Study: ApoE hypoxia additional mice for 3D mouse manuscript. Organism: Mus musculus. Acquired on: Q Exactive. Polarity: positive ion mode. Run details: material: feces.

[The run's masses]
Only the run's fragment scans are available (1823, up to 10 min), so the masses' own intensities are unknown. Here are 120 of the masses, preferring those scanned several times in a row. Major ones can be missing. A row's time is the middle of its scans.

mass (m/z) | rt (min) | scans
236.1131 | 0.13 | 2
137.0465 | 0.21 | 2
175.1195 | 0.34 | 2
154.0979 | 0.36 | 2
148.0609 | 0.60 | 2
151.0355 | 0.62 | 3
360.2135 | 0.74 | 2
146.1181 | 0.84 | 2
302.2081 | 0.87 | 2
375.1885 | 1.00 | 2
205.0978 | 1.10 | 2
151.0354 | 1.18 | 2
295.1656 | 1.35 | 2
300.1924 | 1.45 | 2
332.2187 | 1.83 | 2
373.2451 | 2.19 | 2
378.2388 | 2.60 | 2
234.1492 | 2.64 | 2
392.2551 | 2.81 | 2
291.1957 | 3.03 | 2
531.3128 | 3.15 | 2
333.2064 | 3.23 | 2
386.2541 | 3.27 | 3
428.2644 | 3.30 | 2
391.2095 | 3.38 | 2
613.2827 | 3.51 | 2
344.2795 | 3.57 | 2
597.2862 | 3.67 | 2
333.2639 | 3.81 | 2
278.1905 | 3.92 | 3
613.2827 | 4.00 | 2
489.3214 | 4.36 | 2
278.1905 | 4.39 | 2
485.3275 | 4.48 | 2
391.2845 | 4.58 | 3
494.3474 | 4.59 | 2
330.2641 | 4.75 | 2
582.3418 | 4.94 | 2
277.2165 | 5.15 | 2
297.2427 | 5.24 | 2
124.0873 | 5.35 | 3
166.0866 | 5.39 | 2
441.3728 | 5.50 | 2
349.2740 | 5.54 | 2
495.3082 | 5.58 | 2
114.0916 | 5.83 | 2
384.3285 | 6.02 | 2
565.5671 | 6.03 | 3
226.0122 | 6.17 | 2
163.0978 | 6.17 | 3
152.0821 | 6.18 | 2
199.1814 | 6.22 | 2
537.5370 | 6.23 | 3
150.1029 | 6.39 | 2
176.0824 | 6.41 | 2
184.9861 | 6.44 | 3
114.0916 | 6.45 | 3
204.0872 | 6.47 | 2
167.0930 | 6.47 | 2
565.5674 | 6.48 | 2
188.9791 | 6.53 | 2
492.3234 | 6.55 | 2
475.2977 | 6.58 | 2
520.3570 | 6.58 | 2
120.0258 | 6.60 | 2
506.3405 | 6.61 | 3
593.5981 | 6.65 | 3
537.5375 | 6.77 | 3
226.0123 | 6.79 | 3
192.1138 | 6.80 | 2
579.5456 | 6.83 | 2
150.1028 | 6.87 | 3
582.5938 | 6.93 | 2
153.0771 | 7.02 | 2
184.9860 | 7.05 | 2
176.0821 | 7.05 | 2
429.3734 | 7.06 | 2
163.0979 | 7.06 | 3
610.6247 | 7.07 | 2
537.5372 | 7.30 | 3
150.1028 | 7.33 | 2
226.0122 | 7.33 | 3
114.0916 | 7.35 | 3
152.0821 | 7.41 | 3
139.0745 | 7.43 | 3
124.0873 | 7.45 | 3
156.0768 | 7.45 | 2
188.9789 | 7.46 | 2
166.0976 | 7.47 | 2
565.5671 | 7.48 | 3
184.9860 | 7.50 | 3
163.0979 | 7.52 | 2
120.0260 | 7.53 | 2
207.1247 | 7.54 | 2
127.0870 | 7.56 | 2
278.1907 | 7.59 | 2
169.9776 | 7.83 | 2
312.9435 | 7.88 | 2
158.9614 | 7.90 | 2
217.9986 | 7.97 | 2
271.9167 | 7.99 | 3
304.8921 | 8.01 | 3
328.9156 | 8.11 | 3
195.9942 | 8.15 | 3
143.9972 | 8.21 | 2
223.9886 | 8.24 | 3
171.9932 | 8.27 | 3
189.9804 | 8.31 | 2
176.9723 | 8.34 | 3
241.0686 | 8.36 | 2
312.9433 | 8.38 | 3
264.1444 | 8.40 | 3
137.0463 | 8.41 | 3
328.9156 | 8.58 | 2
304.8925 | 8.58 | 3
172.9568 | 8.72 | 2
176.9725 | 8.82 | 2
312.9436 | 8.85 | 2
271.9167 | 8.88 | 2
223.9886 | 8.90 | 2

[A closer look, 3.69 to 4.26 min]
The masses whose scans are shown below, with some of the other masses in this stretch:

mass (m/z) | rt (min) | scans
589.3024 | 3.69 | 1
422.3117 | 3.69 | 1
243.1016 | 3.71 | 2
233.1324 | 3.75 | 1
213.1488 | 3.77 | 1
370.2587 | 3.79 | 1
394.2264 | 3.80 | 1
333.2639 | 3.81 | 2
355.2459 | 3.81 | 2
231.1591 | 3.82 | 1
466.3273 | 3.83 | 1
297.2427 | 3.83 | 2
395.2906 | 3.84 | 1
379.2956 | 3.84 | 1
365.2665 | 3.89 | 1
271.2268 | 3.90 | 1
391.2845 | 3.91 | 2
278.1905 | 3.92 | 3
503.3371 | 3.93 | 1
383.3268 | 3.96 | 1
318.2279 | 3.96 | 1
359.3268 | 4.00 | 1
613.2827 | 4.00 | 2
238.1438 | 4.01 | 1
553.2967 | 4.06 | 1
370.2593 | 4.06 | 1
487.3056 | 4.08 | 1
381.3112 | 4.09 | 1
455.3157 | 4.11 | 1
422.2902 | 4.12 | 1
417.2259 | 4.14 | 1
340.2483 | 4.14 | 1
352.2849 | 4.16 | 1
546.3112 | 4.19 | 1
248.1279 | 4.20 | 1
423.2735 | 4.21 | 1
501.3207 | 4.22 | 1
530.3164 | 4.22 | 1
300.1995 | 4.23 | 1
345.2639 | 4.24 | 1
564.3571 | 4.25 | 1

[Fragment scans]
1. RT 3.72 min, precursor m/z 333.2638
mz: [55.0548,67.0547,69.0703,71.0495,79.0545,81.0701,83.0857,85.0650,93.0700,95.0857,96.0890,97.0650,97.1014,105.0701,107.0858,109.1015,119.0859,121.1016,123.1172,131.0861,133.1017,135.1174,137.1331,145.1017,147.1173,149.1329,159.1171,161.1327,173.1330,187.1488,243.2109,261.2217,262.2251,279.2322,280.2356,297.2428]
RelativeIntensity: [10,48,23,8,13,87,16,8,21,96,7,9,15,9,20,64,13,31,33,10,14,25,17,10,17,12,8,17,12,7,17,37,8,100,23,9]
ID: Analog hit: 13,14-dihydro Prostaglandin F1-alpha | CCCCCC(O)CCC1C(O)CC(O)C1CCCCCCC(=O)O | [M+H]+ | delta -26.0157 | -C2H2. That gives C18H36O5 ([M+H]+). Most simply C2H2 fewer, position undetermined. Treat the relationship as a lead only.

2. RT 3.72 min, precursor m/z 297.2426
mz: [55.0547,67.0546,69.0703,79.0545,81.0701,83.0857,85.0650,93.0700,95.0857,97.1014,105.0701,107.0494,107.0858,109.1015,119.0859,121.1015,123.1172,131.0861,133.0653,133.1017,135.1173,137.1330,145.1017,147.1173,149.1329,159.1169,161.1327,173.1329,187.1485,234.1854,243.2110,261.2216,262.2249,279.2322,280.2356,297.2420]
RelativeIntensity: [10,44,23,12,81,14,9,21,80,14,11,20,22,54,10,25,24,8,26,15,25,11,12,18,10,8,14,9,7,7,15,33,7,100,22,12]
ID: Appears at about the same time as scan 1, and together they fit one molecule, C18H36O5, as [M+H]+ there and [M+H-2H2O]+ here. So this ion is probably C18H33O3+.

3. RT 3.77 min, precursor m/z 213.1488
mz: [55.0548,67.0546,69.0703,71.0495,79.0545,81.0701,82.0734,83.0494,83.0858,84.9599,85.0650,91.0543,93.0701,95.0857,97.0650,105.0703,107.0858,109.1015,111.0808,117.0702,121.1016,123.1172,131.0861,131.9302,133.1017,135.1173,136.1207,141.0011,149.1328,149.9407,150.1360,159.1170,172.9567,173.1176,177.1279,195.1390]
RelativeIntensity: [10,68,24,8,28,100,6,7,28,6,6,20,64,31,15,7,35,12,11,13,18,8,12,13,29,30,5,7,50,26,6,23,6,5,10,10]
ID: Assigned ions: 149.1328 C11H17+, 93.0701 C7H9+, 81.0701 C6H9+, 67.0546 C5H7+. Ion formula C12H21O3+; adduct and structure open. (p = 1.00)

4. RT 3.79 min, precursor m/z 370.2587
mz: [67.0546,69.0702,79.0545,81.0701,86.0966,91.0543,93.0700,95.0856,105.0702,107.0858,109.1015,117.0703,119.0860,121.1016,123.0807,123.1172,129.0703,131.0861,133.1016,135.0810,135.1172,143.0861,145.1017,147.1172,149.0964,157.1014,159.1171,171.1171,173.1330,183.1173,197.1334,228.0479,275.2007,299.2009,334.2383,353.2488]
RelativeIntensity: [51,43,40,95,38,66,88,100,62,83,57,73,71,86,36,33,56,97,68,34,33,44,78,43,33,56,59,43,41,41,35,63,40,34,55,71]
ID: Fragment formulas: 131.0861 C10H11+, 95.0856 C7H11+, 81.0701 C6H9+. Ion formula C20H36NO5+; adduct and structure open. (p = 1.00)

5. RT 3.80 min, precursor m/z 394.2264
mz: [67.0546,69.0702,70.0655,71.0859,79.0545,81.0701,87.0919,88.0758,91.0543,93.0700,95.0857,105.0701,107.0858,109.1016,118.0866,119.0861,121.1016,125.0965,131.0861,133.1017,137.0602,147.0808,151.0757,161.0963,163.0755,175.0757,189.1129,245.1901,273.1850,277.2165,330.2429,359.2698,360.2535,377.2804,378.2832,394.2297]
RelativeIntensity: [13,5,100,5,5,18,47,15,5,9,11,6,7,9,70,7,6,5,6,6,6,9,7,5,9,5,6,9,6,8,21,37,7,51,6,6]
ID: Ion formula C18H36NO6S+; adduct and structure open. A better scan would help confirm this. (p = 0.90)

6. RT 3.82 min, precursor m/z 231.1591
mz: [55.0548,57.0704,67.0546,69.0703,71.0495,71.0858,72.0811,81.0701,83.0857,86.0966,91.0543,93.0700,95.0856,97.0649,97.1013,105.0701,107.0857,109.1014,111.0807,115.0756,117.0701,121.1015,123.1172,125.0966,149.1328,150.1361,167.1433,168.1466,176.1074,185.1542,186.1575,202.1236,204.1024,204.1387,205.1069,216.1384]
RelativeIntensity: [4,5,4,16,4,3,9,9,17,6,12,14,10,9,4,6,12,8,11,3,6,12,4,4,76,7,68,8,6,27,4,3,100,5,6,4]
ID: Neutral losses: CH2O2 to 185.1542, CH2O2 + H2O to 167.1433. Likely formula C12H22O4 ([M+H]+, ion C12H23O4+). (p = 0.96).
Ranked candidates for C12H22O4 [M+H]+: 39% Dodecanedioic acid, O=C(O)CCCCCCCCCCC(=O)O; 61% not listed

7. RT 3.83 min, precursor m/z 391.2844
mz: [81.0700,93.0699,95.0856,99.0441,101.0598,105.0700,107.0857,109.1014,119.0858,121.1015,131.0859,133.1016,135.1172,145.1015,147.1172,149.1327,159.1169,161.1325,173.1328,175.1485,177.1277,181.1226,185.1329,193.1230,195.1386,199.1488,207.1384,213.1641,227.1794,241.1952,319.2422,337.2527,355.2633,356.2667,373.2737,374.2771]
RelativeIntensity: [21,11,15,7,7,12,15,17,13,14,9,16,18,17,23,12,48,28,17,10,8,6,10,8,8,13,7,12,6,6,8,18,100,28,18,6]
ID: Assigned product ions: 355.2633 C24H35O2+, 161.1325 C12H17+, 159.1169 C12H15+. Likely formula C24H40O5 ([M+H-H2O]+, ion C24H39O4+). (p = 0.94). Likely class: Steroids and steroid derivatives.
Ranked candidates: 16% 3alpha,12alpha-Dihydroxy-5beta-chol-8-en-24-oic Acid, CC(CCC(=O)O)C1CCC2C3=C(CC(O)C21C)C1(C)CCC(O)CC1CC3 as [M+H]+; 10% cholic acid, CC(CCC(=O)O)C1CCC2C3C(O)CC4CC(O)CCC4(C)C3CC(O)C12C as [M+H-H2O]+; 3% avicholic acid, CC(CCC(=O)O)C1C(O)CC2C3C(O)CC4CC(O)CCC4(C)C3CCC21C as [M+H-H2O]+; 71% not listed

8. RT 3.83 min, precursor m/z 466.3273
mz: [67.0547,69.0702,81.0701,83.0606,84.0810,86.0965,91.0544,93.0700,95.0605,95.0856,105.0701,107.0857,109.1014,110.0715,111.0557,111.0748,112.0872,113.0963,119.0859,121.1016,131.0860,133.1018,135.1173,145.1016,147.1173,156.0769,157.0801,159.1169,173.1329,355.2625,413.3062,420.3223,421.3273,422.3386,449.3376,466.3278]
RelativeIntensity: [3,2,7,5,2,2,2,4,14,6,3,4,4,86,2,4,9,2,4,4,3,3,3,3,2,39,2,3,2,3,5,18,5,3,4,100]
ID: Neutral losses: CH2O2 to 420.3223. Best ion formula, uncertain: C25H44N3O5+. (p = 0.53).
Ranked candidates for C25H43N3O5 [M+H]+: 10% O=C(O)CCCCCCCCCCCCCCCCCC(=O)NC(Cc1cnc[nH]1)C(=O)O (in silico); 90% not listed

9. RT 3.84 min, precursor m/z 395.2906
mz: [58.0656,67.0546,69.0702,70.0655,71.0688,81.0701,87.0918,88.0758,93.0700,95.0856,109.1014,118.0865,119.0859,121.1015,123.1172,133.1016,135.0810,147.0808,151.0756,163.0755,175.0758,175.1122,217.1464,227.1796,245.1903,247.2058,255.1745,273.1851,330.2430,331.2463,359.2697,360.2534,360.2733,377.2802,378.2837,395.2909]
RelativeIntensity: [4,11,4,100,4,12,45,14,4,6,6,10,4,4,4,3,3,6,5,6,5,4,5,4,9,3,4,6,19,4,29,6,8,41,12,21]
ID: Fragment formulas: 87.0918 C4H11N2+, 70.0655 C4H8N+. Likely formula C22H38N2O4 ([M+H]+, ion C22H39N2O4+). (p = 0.84)

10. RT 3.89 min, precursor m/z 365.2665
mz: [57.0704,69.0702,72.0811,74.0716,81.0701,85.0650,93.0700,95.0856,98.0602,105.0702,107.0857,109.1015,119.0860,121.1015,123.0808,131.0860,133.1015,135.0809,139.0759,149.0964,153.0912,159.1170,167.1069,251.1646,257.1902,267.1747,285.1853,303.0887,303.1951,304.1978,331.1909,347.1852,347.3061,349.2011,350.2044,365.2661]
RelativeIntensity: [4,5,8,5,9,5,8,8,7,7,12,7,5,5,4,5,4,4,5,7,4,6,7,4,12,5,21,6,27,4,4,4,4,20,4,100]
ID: Small ions: 107.0857 C8H11+, 95.0856 C7H11+, 93.0700 C7H9+, 81.0701 C6H9+, 72.0811 C4H10N+. No formula scored well. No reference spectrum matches.

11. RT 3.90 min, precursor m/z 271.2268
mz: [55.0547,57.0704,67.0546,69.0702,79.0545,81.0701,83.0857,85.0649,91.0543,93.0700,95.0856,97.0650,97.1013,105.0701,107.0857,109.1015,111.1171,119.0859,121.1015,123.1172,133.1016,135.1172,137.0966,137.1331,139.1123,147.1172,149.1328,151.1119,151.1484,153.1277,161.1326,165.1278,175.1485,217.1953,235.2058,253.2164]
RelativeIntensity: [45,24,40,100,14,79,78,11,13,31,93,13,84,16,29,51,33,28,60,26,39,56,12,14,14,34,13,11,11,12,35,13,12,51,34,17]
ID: Neutral losses: H2O to 253.2164, 2 H2O to 235.2058, 3 H2O to 217.1953. Ion formula C16H31O3+; adduct and structure open. (p = 1.00) Likely class: Fatty Acyls.

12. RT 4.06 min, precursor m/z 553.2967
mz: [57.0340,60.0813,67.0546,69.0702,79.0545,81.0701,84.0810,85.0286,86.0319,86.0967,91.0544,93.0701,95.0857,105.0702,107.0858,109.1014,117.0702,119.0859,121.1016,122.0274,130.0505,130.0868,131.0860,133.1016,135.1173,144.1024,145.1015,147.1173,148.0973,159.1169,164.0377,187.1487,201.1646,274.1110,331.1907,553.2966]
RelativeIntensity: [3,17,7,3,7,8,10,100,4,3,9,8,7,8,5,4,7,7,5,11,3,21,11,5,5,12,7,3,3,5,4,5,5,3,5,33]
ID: Small ions: 144.1024 C7H14NO2+, 131.0860 C10H11+, 130.0868 C6H12NO2+, 85.0286 C4H5O2+, 60.0813 C3H10N+. No formula scored well. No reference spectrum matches.

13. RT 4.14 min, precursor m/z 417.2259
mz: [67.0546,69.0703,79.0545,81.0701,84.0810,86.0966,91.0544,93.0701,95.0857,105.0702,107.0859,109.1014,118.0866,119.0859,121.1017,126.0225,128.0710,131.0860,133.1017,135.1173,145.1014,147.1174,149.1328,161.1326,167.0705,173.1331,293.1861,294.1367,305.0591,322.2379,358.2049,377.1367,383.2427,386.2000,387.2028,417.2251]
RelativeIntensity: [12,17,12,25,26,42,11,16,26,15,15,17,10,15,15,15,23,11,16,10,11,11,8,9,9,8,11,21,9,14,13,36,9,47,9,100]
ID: Small ions: 128.0710 C6H10NO2+, 95.0857 C7H11+, 86.0966 C5H12N+, 84.0810 C5H10N+, 81.0701 C6H9+. No formula scored well. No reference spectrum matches.

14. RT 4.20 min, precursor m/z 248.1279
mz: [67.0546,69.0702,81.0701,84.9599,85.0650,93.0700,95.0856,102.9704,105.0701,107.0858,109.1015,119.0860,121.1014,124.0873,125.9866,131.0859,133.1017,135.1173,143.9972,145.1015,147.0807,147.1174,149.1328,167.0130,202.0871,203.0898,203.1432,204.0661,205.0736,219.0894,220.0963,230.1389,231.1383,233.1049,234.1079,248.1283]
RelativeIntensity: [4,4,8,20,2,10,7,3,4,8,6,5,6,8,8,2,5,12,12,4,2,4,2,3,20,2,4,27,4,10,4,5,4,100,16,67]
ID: Neutral losses: C2H6O to 202.0871. Best ion formula, uncertain: C14H18NO3+. (p = 0.53)

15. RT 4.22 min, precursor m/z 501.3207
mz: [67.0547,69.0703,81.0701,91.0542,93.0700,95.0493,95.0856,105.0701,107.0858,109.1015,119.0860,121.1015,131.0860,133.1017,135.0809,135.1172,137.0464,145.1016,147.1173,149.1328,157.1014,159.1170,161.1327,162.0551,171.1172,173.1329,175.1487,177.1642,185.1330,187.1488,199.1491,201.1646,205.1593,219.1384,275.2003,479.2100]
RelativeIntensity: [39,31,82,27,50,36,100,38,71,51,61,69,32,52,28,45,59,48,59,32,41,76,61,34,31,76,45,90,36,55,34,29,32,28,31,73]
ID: Small ions: 173.1329 C13H17+, 159.1170 C12H15+, 107.0858 C8H11+, 95.0856 C7H11+, 81.0701 C6H9+. No formula scored well. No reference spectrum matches.

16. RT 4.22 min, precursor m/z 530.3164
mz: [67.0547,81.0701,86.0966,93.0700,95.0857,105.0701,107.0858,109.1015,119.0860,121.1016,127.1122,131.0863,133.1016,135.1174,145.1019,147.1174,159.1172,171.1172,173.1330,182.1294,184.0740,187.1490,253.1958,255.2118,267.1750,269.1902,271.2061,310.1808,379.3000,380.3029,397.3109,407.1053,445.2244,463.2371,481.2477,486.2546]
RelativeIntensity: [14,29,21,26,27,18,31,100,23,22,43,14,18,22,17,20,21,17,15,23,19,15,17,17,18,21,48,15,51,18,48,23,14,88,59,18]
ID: Small ions: 127.1122 C8H15O+, 109.1015 C8H13+, 107.0858 C8H11+, 95.0857 C7H11+, 81.0701 C6H9+. No formula scored well. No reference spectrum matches.

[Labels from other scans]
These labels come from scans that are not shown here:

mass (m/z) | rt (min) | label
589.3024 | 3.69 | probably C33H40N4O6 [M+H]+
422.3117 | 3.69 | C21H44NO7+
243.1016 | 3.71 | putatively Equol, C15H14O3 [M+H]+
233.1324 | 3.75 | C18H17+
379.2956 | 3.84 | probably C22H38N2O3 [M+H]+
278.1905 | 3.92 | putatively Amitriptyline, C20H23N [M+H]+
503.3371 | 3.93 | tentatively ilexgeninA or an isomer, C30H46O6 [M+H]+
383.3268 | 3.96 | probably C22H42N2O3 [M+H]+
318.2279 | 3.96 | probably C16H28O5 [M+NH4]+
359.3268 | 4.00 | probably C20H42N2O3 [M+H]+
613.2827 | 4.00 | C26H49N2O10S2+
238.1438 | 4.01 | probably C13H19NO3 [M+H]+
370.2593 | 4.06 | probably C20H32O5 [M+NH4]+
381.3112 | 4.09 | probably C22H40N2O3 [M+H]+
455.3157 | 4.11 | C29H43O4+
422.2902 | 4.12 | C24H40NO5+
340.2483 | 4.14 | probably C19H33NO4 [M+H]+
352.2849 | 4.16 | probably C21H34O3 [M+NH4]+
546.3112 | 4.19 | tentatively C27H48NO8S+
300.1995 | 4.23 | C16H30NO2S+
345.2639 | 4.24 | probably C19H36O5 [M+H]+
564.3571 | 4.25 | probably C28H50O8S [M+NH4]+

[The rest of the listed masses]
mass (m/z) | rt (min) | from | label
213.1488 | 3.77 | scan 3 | C12H21O3+
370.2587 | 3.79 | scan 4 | C20H36NO5+
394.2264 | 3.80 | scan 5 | probably C18H36NO6S+
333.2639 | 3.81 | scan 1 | probably C18H36O5 [M+H]+
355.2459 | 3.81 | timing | probably [M+Na]+ of the molecule that gives 333.2639 (C18H36O5)
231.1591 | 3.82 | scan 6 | probably C12H22O4 [M+H]+
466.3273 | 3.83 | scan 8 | tentatively C25H44N3O5+
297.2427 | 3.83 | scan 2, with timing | probably [M+H-2H2O]+ of the molecule that gives 333.2639 (C18H36O5)
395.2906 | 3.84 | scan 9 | probably C22H38N2O4 [M+H]+
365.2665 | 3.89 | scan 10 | unknown
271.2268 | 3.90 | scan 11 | C16H31O3+
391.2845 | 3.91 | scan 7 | probably C24H40O5 [M+H-H2O]+
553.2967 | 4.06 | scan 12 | unknown
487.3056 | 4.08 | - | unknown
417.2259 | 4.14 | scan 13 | unknown
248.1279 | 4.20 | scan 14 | tentatively C14H18NO3+
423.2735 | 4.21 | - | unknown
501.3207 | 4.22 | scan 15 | unknown
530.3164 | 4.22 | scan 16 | unknown

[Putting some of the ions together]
- At 3.81 min, 3 masses probably come from one molecule, C18H36O5: 333.2639 [M+H]+, 355.2459 [M+Na]+ and 297.2427 [M+H-2H2O]+.